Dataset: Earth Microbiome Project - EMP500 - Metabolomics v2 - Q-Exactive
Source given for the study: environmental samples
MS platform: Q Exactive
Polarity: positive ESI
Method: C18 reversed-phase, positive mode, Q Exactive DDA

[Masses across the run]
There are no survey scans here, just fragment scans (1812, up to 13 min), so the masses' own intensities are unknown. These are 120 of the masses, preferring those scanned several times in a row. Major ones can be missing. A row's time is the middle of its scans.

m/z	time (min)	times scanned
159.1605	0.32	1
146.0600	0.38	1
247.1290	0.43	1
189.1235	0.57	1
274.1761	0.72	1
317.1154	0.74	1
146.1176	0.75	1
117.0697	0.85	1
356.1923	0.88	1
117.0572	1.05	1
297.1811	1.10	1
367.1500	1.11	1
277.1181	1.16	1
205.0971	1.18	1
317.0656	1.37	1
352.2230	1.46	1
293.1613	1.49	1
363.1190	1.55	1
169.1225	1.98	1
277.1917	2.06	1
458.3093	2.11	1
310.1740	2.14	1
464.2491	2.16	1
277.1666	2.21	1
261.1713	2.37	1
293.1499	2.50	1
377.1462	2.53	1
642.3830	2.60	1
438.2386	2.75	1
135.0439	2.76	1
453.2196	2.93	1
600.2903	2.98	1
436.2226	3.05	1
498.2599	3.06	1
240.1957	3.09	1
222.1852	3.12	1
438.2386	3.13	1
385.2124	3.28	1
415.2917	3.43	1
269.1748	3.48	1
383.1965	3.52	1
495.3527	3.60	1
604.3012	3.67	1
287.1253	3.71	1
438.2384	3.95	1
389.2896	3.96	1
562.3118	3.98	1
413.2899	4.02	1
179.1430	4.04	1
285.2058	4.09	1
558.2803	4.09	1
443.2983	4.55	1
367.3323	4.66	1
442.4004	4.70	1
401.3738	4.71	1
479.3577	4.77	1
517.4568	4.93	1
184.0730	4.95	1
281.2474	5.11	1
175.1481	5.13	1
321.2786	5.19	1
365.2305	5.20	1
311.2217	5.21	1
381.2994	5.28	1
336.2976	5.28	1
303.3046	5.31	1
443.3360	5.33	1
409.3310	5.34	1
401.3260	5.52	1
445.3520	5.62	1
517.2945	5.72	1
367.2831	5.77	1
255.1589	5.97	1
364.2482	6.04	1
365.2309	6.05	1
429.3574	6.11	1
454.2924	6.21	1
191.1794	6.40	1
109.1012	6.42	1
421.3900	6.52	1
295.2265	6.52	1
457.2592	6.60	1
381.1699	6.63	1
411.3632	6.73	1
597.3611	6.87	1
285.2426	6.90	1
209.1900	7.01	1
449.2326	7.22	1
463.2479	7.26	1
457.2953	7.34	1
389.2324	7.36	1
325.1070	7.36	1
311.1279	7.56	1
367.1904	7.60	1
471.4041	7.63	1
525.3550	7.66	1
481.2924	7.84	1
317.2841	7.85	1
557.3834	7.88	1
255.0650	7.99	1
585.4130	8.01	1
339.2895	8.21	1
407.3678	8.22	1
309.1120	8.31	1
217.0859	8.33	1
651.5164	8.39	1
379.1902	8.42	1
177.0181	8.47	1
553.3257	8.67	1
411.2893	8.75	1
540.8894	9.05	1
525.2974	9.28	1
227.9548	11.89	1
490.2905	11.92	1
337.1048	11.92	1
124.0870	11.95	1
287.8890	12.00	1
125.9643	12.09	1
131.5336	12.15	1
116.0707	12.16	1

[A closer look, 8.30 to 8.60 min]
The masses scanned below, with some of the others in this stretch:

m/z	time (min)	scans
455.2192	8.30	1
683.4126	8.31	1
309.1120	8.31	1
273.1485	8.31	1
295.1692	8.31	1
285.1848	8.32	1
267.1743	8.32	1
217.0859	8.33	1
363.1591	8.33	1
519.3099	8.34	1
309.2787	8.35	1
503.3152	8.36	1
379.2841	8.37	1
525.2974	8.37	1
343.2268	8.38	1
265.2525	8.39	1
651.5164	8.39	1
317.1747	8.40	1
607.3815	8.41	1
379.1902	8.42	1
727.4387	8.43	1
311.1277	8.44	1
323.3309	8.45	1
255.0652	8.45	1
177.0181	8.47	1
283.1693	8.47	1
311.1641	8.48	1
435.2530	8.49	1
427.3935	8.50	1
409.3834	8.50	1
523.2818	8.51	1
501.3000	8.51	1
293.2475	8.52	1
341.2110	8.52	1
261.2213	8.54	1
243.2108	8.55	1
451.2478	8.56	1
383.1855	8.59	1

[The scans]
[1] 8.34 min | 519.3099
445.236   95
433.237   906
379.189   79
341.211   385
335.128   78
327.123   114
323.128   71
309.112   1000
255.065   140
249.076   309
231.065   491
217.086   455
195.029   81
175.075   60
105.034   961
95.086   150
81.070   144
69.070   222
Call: Ranked ion formulas (unconfirmed): C33H43O5+ 0.68. Under C33H43O5+: fragments: 445.236 C29H33O4+, 433.237 C28H33O4+, 379.189 C24H27O4+, 341.211 C22H29O3+, 335.128 C21H19O4+, 327.123 C19H19O5+, 323.128 C20H19O4+, 309.112 C19H17O4+, 255.065 C15H11O4+, 249.076 C13H13O5+, 231.065 C13H11O4+, 217.086 C13H13O3+, 195.029 C9H7O5+, 175.075 C11H11O2+, 105.034 C7H5O+, 95.086 C7H11+, 81.070 C6H9+, 69.070 C5H9+.

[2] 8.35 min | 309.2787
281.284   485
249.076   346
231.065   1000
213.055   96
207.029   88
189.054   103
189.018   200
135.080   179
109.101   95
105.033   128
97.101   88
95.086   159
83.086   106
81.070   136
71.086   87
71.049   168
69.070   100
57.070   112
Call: Ion formula C20H37O2+; adduct and structure open. A better scan would help confirm this.

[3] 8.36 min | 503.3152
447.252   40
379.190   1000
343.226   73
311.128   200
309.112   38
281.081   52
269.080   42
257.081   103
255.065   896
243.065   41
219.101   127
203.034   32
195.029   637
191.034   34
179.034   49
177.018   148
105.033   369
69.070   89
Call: Best ion formula, uncertain: C33H43O4+. Estimated probability 0.83.
Peak formulas, by exact mass:
- 69.070 C5H9+
- 105.033 C7H5O+
- 177.018 C9H5O4+
- 179.034 C9H7O4+
- 219.101 C13H15O3+
- 243.065 C14H11O4+
- 255.065 C15H11O4+
- 257.081 C15H13O4+
- 269.080 C16H13O4+
- 281.081 C17H13O4+
- 311.128 C19H19O4+
- 343.226 C22H31O3+
- 379.190 C24H27O4+

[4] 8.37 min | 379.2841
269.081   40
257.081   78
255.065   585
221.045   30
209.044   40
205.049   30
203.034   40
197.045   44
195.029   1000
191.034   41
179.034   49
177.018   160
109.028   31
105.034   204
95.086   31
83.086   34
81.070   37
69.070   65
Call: Ion formula C23H39O4+; adduct and structure open. A better scan would help confirm this. Much of the strong signal is not assigned to this ion.

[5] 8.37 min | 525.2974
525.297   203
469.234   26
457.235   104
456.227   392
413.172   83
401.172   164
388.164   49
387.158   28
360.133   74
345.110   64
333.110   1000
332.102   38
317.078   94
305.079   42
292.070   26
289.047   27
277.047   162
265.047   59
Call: Ion C33H42NaO4+, likely [M+Na]+ of C33H42O4; structure open. Estimated probability 0.84.
Peak formulas, by exact mass:
- 265.047 C14H10NaO4+
- 277.047 C15H10NaO4+
- 305.079 C17H14NaO4+
- 317.078 C18H14NaO4+
- 333.110 C19H18NaO4+
- 345.110 C20H18NaO4+
- 401.172 C24H26NaO4+
- 413.172 C25H26NaO4+
- 456.227 C28H33NaO4+•
- 457.235 C28H34NaO4+
- 525.297 C33H42NaO4+ precursor
Possible structures for C33H42O4 [M+Na]+ (probability):
- Nemorosone, CC(C)=CCC1=C(O)C2(CC=C(C)C)CC(CC=C(C)C)C(C)(C)C(C(=O)c3ccccc3)(C1=O)C2=O, p=0.07
- 7-epiclusianone, CC(C)=CCC1CC2(CC=C(C)C)C(=O)C(C(=O)c3ccccc3)=C(O)C(CC=C(C)C)(C2=O)C1(C)C, p=0.04
- something else, p=0.89

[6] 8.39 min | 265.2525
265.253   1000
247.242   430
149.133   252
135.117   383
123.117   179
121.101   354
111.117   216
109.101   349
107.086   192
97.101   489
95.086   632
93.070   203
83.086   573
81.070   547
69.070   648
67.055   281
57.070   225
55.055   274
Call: Ion formula C18H33O+; adduct and structure open. Estimated probability 1.00. Likely class: Fatty Acyls.
Peak formulas, by exact mass:
- 55.055 C4H7+
- 57.070 C4H9+
- 67.055 C5H7+
- 69.070 C5H9+
- 81.070 C6H9+
- 83.086 C6H11+
- 93.070 C7H9+
- 95.086 C7H11+
- 97.101 C7H13+
- 107.086 C8H11+
- 109.101 C8H13+
- 111.117 C8H15+
- 149.133 C11H17+
- 247.242 C18H31+
- 265.253 C18H33O+ precursor

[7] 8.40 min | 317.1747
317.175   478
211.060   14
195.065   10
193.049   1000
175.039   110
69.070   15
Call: Ion formula C19H25O4+; adduct and structure open. Estimated probability 0.99.
Peak formulas, by exact mass:
- 175.039 C10H7O3+
- 193.049 C10H9O4+
- 317.175 C19H25O4+ precursor

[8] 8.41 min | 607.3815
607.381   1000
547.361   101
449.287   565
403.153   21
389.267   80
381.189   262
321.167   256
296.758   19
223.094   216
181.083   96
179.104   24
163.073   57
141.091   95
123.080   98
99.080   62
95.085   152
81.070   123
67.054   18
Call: Neutral losses: C2H4O2 to 547.361. By mass alone: 141.091 C8H13O2+, 123.080 C8H11O+, 99.080 C6H11O+, 95.085 C7H11+, 81.070 C6H9+.

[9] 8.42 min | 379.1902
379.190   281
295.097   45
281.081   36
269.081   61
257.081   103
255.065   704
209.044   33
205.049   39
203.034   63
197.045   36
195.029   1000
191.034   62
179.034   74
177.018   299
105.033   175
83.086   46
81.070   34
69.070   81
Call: Best ion formula, uncertain: C24H27O4+. Estimated probability 0.51.
Peak formulas, by exact mass:
- 69.070 C5H9+
- 83.086 C6H11+
- 105.033 C7H5O+
- 177.018 C9H5O4+
- 179.034 C9H7O4+
- 191.034 C10H7O4+
- 203.034 C11H7O4+
- 255.065 C15H11O4+
- 257.081 C15H13O4+
- 269.081 C16H13O4+
- 295.097 C18H15O4+
- 379.190 C24H27O4+ precursor

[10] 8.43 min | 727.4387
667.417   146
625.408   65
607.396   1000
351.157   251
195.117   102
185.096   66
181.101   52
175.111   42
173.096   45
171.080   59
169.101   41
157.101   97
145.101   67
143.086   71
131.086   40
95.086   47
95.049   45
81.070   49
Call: [M+Na]+ of C40H64O10; a weak lead is C=CC(=CCC1(C)C(C)C(O)C(OC(=O)CCCCCCCCCCCCCCC)C23C(=CC(O)CC12)C(OC(C)=O)OC3OC(C)=O)CO or something close to it. Estimated probability 0.50.
Peak formulas, by exact mass:
- 81.070 C6H9+
- 95.049 C6H7O+
- 95.086 C7H11+
- 131.086 C10H11+
- 143.086 C11H11+
- 145.101 C11H13+
- 157.101 C12H13+
- 169.101 C13H13+
- 171.080 C12H11O+
- 173.096 C12H13O+
- 175.111 C12H15O+
- 181.101 C14H13+
- 185.096 C13H13O+
- 195.117 C15H15+
- 351.157 C20H24NaO4+
- 607.396 C36H56NaO6+
- 667.417 C38H60NaO8+
Possible structures for C40H64O10 [M+Na]+ (probability):
- C=CC(=CCC1(C)C(C)C(O)C(OC(=O)CCCCCCCCCCCCCCC)C23C(=CC(O)CC12)C(OC(C)=O)OC3OC(C)=O)CO, p=0.17
- C=CC(=CCC1(C)C(C)C(OC(=O)CCCCCCCCCCCCCCC)C(O)C23C(=CC(O)CC12)C(OC(C)=O)OC3OC(C)=O)CO, p=0.16
- something else, p=0.67

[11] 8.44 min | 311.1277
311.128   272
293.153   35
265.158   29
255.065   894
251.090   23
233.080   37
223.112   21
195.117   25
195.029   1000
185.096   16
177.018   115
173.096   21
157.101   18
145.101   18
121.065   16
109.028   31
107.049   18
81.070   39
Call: Best ion formula, uncertain: C19H19O4+. The call may need more than this one scan. Estimated probability 0.58.
Peak formulas, by exact mass:
- 177.018 C9H5O4+
- 255.065 C15H11O4+
- 311.128 C19H19O4+ precursor

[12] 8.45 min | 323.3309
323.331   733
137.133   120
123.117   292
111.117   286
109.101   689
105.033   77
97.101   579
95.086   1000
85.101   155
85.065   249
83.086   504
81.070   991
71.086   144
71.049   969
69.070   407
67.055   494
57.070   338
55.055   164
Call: Ion formula C22H43O+; adduct and structure open. Estimated probability 0.99.
Peak formulas, by exact mass:
- 55.055 C4H7+
- 57.070 C4H9+
- 67.055 C5H7+
- 69.070 C5H9+
- 71.049 C4H7O+
- 71.086 C5H11+
- 81.070 C6H9+
- 83.086 C6H11+
- 85.065 C5H9O+
- 85.101 C6H13+
- 95.086 C7H11+
- 97.101 C7H13+
- 109.101 C8H13+
- 111.117 C8H15+
- 137.133 C10H17+
- 323.331 C22H43O+ precursor

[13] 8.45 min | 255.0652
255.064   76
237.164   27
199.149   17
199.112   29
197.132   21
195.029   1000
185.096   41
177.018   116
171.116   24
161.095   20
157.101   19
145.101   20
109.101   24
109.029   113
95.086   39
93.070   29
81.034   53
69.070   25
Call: Neutral losses: C6H6 to 177.018. By mass alone: 109.029 C6H5O2+, 81.034 C5H5O+.

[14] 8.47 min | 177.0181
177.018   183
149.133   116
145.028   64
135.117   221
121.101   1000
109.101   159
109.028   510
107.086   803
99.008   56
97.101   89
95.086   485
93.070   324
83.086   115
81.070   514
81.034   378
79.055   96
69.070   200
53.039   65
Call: Best ion formula, uncertain: C9H5O4+. The call may need more than this one scan. Much of the strong signal is not assigned to this ion.

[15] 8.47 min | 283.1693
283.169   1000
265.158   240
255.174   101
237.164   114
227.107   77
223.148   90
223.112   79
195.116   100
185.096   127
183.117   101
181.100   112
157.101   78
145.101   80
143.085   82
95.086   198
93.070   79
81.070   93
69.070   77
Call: Ion formula C19H23O2+; adduct and structure open. Estimated probability 1.00.
Peak formulas, by exact mass:
- 69.070 C5H9+
- 81.070 C6H9+
- 93.070 C7H9+
- 95.086 C7H11+
- 143.085 C11H11+
- 145.101 C11H13+
- 157.101 C12H13+
- 181.100 C14H13+
- 183.117 C14H15+
- 185.096 C13H13O+
- 195.116 C15H15+
- 223.112 C16H15O+
- 223.148 C17H19+
- 227.107 C15H15O2+
- 237.164 C18H21+
- 255.174 C18H23O+
- 265.158 C19H21O+
- 283.169 C19H23O2+ precursor

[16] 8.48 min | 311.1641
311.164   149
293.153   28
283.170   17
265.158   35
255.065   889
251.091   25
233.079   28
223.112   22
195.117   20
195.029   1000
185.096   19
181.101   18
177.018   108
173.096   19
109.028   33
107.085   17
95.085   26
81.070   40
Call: Ion formula C20H23O3+; adduct and structure open. A better scan would help confirm this. Much of the strong signal is not assigned to this ion.

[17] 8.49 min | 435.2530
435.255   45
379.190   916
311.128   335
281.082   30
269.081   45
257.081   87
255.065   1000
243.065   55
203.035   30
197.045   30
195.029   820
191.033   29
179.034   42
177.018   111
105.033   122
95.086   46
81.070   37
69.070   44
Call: Ion C28H35O4+, likely [M+H]+ of C28H34O4; structure open. Estimated probability 0.70. Likely class: Benzene and substituted derivatives.
Peak formulas, by exact mass:
- 69.070 C5H9+
- 95.086 C7H11+
- 105.033 C7H5O+
- 177.018 C9H5O4+
- 179.034 C9H7O4+
- 243.065 C14H11O4+
- 255.065 C15H11O4+
- 257.081 C15H13O4+
- 269.081 C16H13O4+
- 311.128 C19H19O4+
- 379.190 C24H27O4+
- 435.255 C28H35O4+ precursor

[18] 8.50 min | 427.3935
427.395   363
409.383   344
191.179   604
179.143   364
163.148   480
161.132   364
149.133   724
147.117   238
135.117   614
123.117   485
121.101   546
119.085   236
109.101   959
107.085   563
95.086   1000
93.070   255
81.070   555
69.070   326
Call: Ion C30H51O+, likely [M+H]+ of C30H50O; structure open. Estimated probability 0.94. Likely class: Prenol lipids.
Peak formulas, by exact mass:
- 69.070 C5H9+
- 81.070 C6H9+
- 93.070 C7H9+
- 95.086 C7H11+
- 107.085 C8H11+
- 109.101 C8H13+
- 119.085 C9H11+
- 147.117 C11H15+
- 149.133 C11H17+
- 161.132 C12H17+
- 163.148 C12H19+
- 179.143 C12H19O+
- 191.179 C14H23+
- 409.383 C30H49+
- 427.395 C30H51O+ precursor
Possible structures for C30H50O [M+H]+ (probability):
- Friedelin, CC1C(=O)CCC2C1(C)CCC1C2(C)CCC2(C)C3CC(C)(C)CCC3(C)CCC12C, p=0.48
- Germanicol, CC1(C)C=C2C3CCC4C5(C)CCC(O)C(C)(C)C5CCC4(C)C3(C)CCC2(C)CC1, p=0.08
- CC1C(=O)CCC2C1(C)CCC1(C)C3(C)CCC4(C)CCC(C)(C)CC4C3CCC21C, p=0.05
- CC1CC(C)(C)CC2C1CCC1(C)C3CCC4(C)C(C)C(=O)CCC4C3(C)CCC21C, p=0.03
- something else, p=0.36

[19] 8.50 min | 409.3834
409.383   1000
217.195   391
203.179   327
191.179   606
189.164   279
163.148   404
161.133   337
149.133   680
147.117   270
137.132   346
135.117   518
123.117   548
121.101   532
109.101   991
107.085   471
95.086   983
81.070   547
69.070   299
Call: Appears at about the same time as scan 18, and the two masses fit one molecule, C30H50O, as [M+H]+ there and [M+H-H2O]+ here. That would make the ion C30H49+.
Peak formulas, by exact mass:
- 69.070 C5H9+
- 81.070 C6H9+
- 95.086 C7H11+
- 107.085 C8H11+
- 109.101 C8H13+
- 137.132 C10H17+
- 147.117 C11H15+
- 149.133 C11H17+
- 161.133 C12H17+
- 163.148 C12H19+
- 189.164 C14H21+
- 191.179 C14H23+
- 203.179 C15H23+
- 217.195 C16H25+
- 409.383 C30H49+ precursor

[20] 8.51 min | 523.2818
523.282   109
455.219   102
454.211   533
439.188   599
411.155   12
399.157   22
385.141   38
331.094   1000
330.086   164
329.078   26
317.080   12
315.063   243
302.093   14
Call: Ion C33H40NaO4+, likely [M+Na]+ of C33H40O4; structure open. Estimated probability 0.73.
Peak formulas, by exact mass:
- 315.063 C18H12NaO4+
- 330.086 C19H15NaO4+•
- 331.094 C19H16NaO4+
- 439.188 C27H28NaO4+
- 454.211 C28H31NaO4+•
- 455.219 C28H32NaO4+
- 523.282 C33H40NaO4+ precursor
Possible structures for C33H40O4 [M+Na]+ (probability):
- CC(C)=CCC1CC2(CC=C(C)C)C(=O)C3=C(OC(C)(C)C=C3)C(C(=O)c3ccccc3)(C2=O)C1(C)C, p=0.09
- CC(C)=CCCC(C)=CCC1(CC=C(C)C)C(O)=C(C(=O)c2ccccc2)C(=O)C2=C1OC(C)(C)C=C2 (in silico), p=0.07
- C=C(C)C1CC23CC(CC=C(C)C)C(C)(C)C(CC=C(C)C)(C(=O)C(C(=O)c4ccccc4)=C2O1)C3=O, p=0.04
- CC(C)=CCC1CC2(CC=C(C)C)C(=O)c3c(oc4ccccc4c3=O)C(CC=C(C)C)(C2=O)C1(C)C (in silico), p=0.03
- something else, p=0.77

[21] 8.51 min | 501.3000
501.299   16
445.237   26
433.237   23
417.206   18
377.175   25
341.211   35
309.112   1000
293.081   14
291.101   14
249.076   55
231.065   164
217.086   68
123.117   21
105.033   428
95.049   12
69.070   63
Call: Elutes with scan 20, and the two masses fit one molecule, C33H40O4, as [M+Na]+ there and [M+H]+ here. That would make the ion C33H41O4+.
Peak formulas, by exact mass:
- 69.070 C5H9+
- 105.033 C7H5O+
- 217.086 C13H13O3+
- 231.065 C13H11O4+
- 309.112 C19H17O4+
- 501.299 C33H41O4+ precursor

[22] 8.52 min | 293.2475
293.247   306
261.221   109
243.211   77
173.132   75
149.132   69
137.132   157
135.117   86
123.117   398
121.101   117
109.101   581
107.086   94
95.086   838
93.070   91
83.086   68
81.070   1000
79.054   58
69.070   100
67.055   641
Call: Tentatively the lipid FA 18:3 methyl ester (C19H32O2, [M+H]+). Estimated probability 0.59.
Peak formulas, by exact mass:
- 67.055 C5H7+
- 69.070 C5H9+
- 79.054 C6H7+
- 81.070 C6H9+
- 83.086 C6H11+
- 93.070 C7H9+
- 95.086 C7H11+
- 107.086 C8H11+
- 109.101 C8H13+
- 137.132 C10H17+
- 149.132 C11H17+
- 243.211 C18H27+
- 261.221 C18H29O+
- 293.247 C19H33O2+ precursor

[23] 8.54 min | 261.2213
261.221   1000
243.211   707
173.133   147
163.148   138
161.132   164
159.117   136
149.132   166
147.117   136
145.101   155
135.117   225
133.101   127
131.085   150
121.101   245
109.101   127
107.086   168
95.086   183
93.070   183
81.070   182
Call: Tentatively the lipid FA 18:3 (C18H30O2, [M+H-H2O]+). Estimated probability 0.54.
Peak formulas, by exact mass:
- 81.070 C6H9+
- 93.070 C7H9+
- 95.086 C7H11+
- 107.086 C8H11+
- 109.101 C8H13+
- 131.085 C10H11+
- 145.101 C11H13+
- 147.117 C11H15+
- 149.132 C11H17+
- 159.117 C12H15+
- 161.132 C12H17+
- 163.148 C12H19+
- 173.133 C13H17+
- 243.211 C18H27+
- 261.221 C18H29O+ precursor

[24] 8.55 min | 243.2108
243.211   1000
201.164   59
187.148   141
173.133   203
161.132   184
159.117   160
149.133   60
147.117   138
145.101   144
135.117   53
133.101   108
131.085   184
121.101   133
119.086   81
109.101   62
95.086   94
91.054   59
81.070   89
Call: Ion formula C18H27+; adduct and structure open. Estimated probability 1.00.
Peak formulas, by exact mass:
- 81.070 C6H9+
- 91.054 C7H7+
- 95.086 C7H11+
- 109.101 C8H13+
- 119.086 C9H11+
- 131.085 C10H11+
- 145.101 C11H13+
- 147.117 C11H15+
- 149.133 C11H17+
- 159.117 C12H15+
- 161.132 C12H17+
- 173.133 C13H17+
- 187.148 C14H19+
- 201.164 C15H21+
- 243.211 C18H27+ precursor

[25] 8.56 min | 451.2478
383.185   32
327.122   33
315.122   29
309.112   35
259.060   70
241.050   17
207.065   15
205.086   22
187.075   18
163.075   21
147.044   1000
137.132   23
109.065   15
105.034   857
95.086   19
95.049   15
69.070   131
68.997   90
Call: Ion formula C28H35O5+; adduct and structure open. Estimated probability 0.99. Likely class: Prenol lipids.
Peak formulas, by exact mass:
- 68.997 C3HO2+
- 69.070 C5H9+
- 105.034 C7H5O+
- 147.044 C9H7O2+
- 259.060 C14H11O5+

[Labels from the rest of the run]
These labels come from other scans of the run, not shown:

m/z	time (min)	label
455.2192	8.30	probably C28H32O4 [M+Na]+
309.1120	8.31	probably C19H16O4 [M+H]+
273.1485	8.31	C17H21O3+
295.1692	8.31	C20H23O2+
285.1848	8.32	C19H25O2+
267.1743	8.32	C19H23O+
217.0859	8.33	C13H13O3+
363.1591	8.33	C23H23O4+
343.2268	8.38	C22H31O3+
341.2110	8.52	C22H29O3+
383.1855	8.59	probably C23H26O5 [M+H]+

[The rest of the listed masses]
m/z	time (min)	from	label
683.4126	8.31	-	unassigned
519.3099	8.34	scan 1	unassigned
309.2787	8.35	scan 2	probably C20H37O2+
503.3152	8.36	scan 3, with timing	probably [M+H]+ of the molecule that gives 525.2974 (C33H42O4)
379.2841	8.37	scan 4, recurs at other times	probably C23H39O4+ (the spectrum may be mixed) (perhaps background, or a peak's tail)
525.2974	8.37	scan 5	probably C33H42O4 [M+Na]+
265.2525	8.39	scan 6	C18H33O+
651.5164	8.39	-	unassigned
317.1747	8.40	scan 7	C19H25O4+
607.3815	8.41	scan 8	unassigned
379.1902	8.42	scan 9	tentatively C24H27O4+
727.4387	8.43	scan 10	tentatively C=CC(=CCC1(C)C(C)C(O)C(OC(=O)CCCCCCCCCCCCCCC)C23C(=CC(O)CC12)C(OC(C)=O)OC3OC(C)=O)CO or an isomer, C40H64O10 [M+Na]+
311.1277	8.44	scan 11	tentatively C19H19O4+
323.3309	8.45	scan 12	C22H43O+
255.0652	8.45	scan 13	unassigned
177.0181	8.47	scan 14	tentatively C9H5O4+ (the spectrum may be mixed)
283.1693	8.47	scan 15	C19H23O2+
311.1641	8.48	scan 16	probably C20H23O3+ (the spectrum may be mixed)
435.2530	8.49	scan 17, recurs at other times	probably C28H34O4 [M+H]+ (perhaps background, or a peak's tail)
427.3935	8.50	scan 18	probably C30H50O [M+H]+
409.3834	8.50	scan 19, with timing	probably [M+H-H2O]+ of the molecule that gives 427.3935 (C30H50O)
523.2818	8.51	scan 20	probably C33H40O4 [M+Na]+
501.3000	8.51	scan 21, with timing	probably [M+H]+ of the molecule that gives 523.2818 (C33H40O4)
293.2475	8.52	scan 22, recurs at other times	tentatively FA 18:3 methyl ester, C19H32O2 [M+H]+ (perhaps background, or a peak's tail)
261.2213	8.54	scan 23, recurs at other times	tentatively FA 18:3, C18H30O2 [M+H-H2O]+ (perhaps background, or a peak's tail)
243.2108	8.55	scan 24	C18H27+
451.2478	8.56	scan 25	C28H35O5+

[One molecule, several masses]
- At 8.37 min, 2 masses probably come from one molecule, C33H42O4: 525.2974 [M+Na]+ and 503.3152 [M+H]+.
- At 8.50 min, 2 masses probably come from one molecule, C30H50O: 427.3935 [M+H]+ and 409.3834 [M+H-H2O]+.
- At 8.51 min, 2 masses probably come from one molecule, C33H40O4: 523.2818 [M+Na]+ and 501.3000 [M+H]+.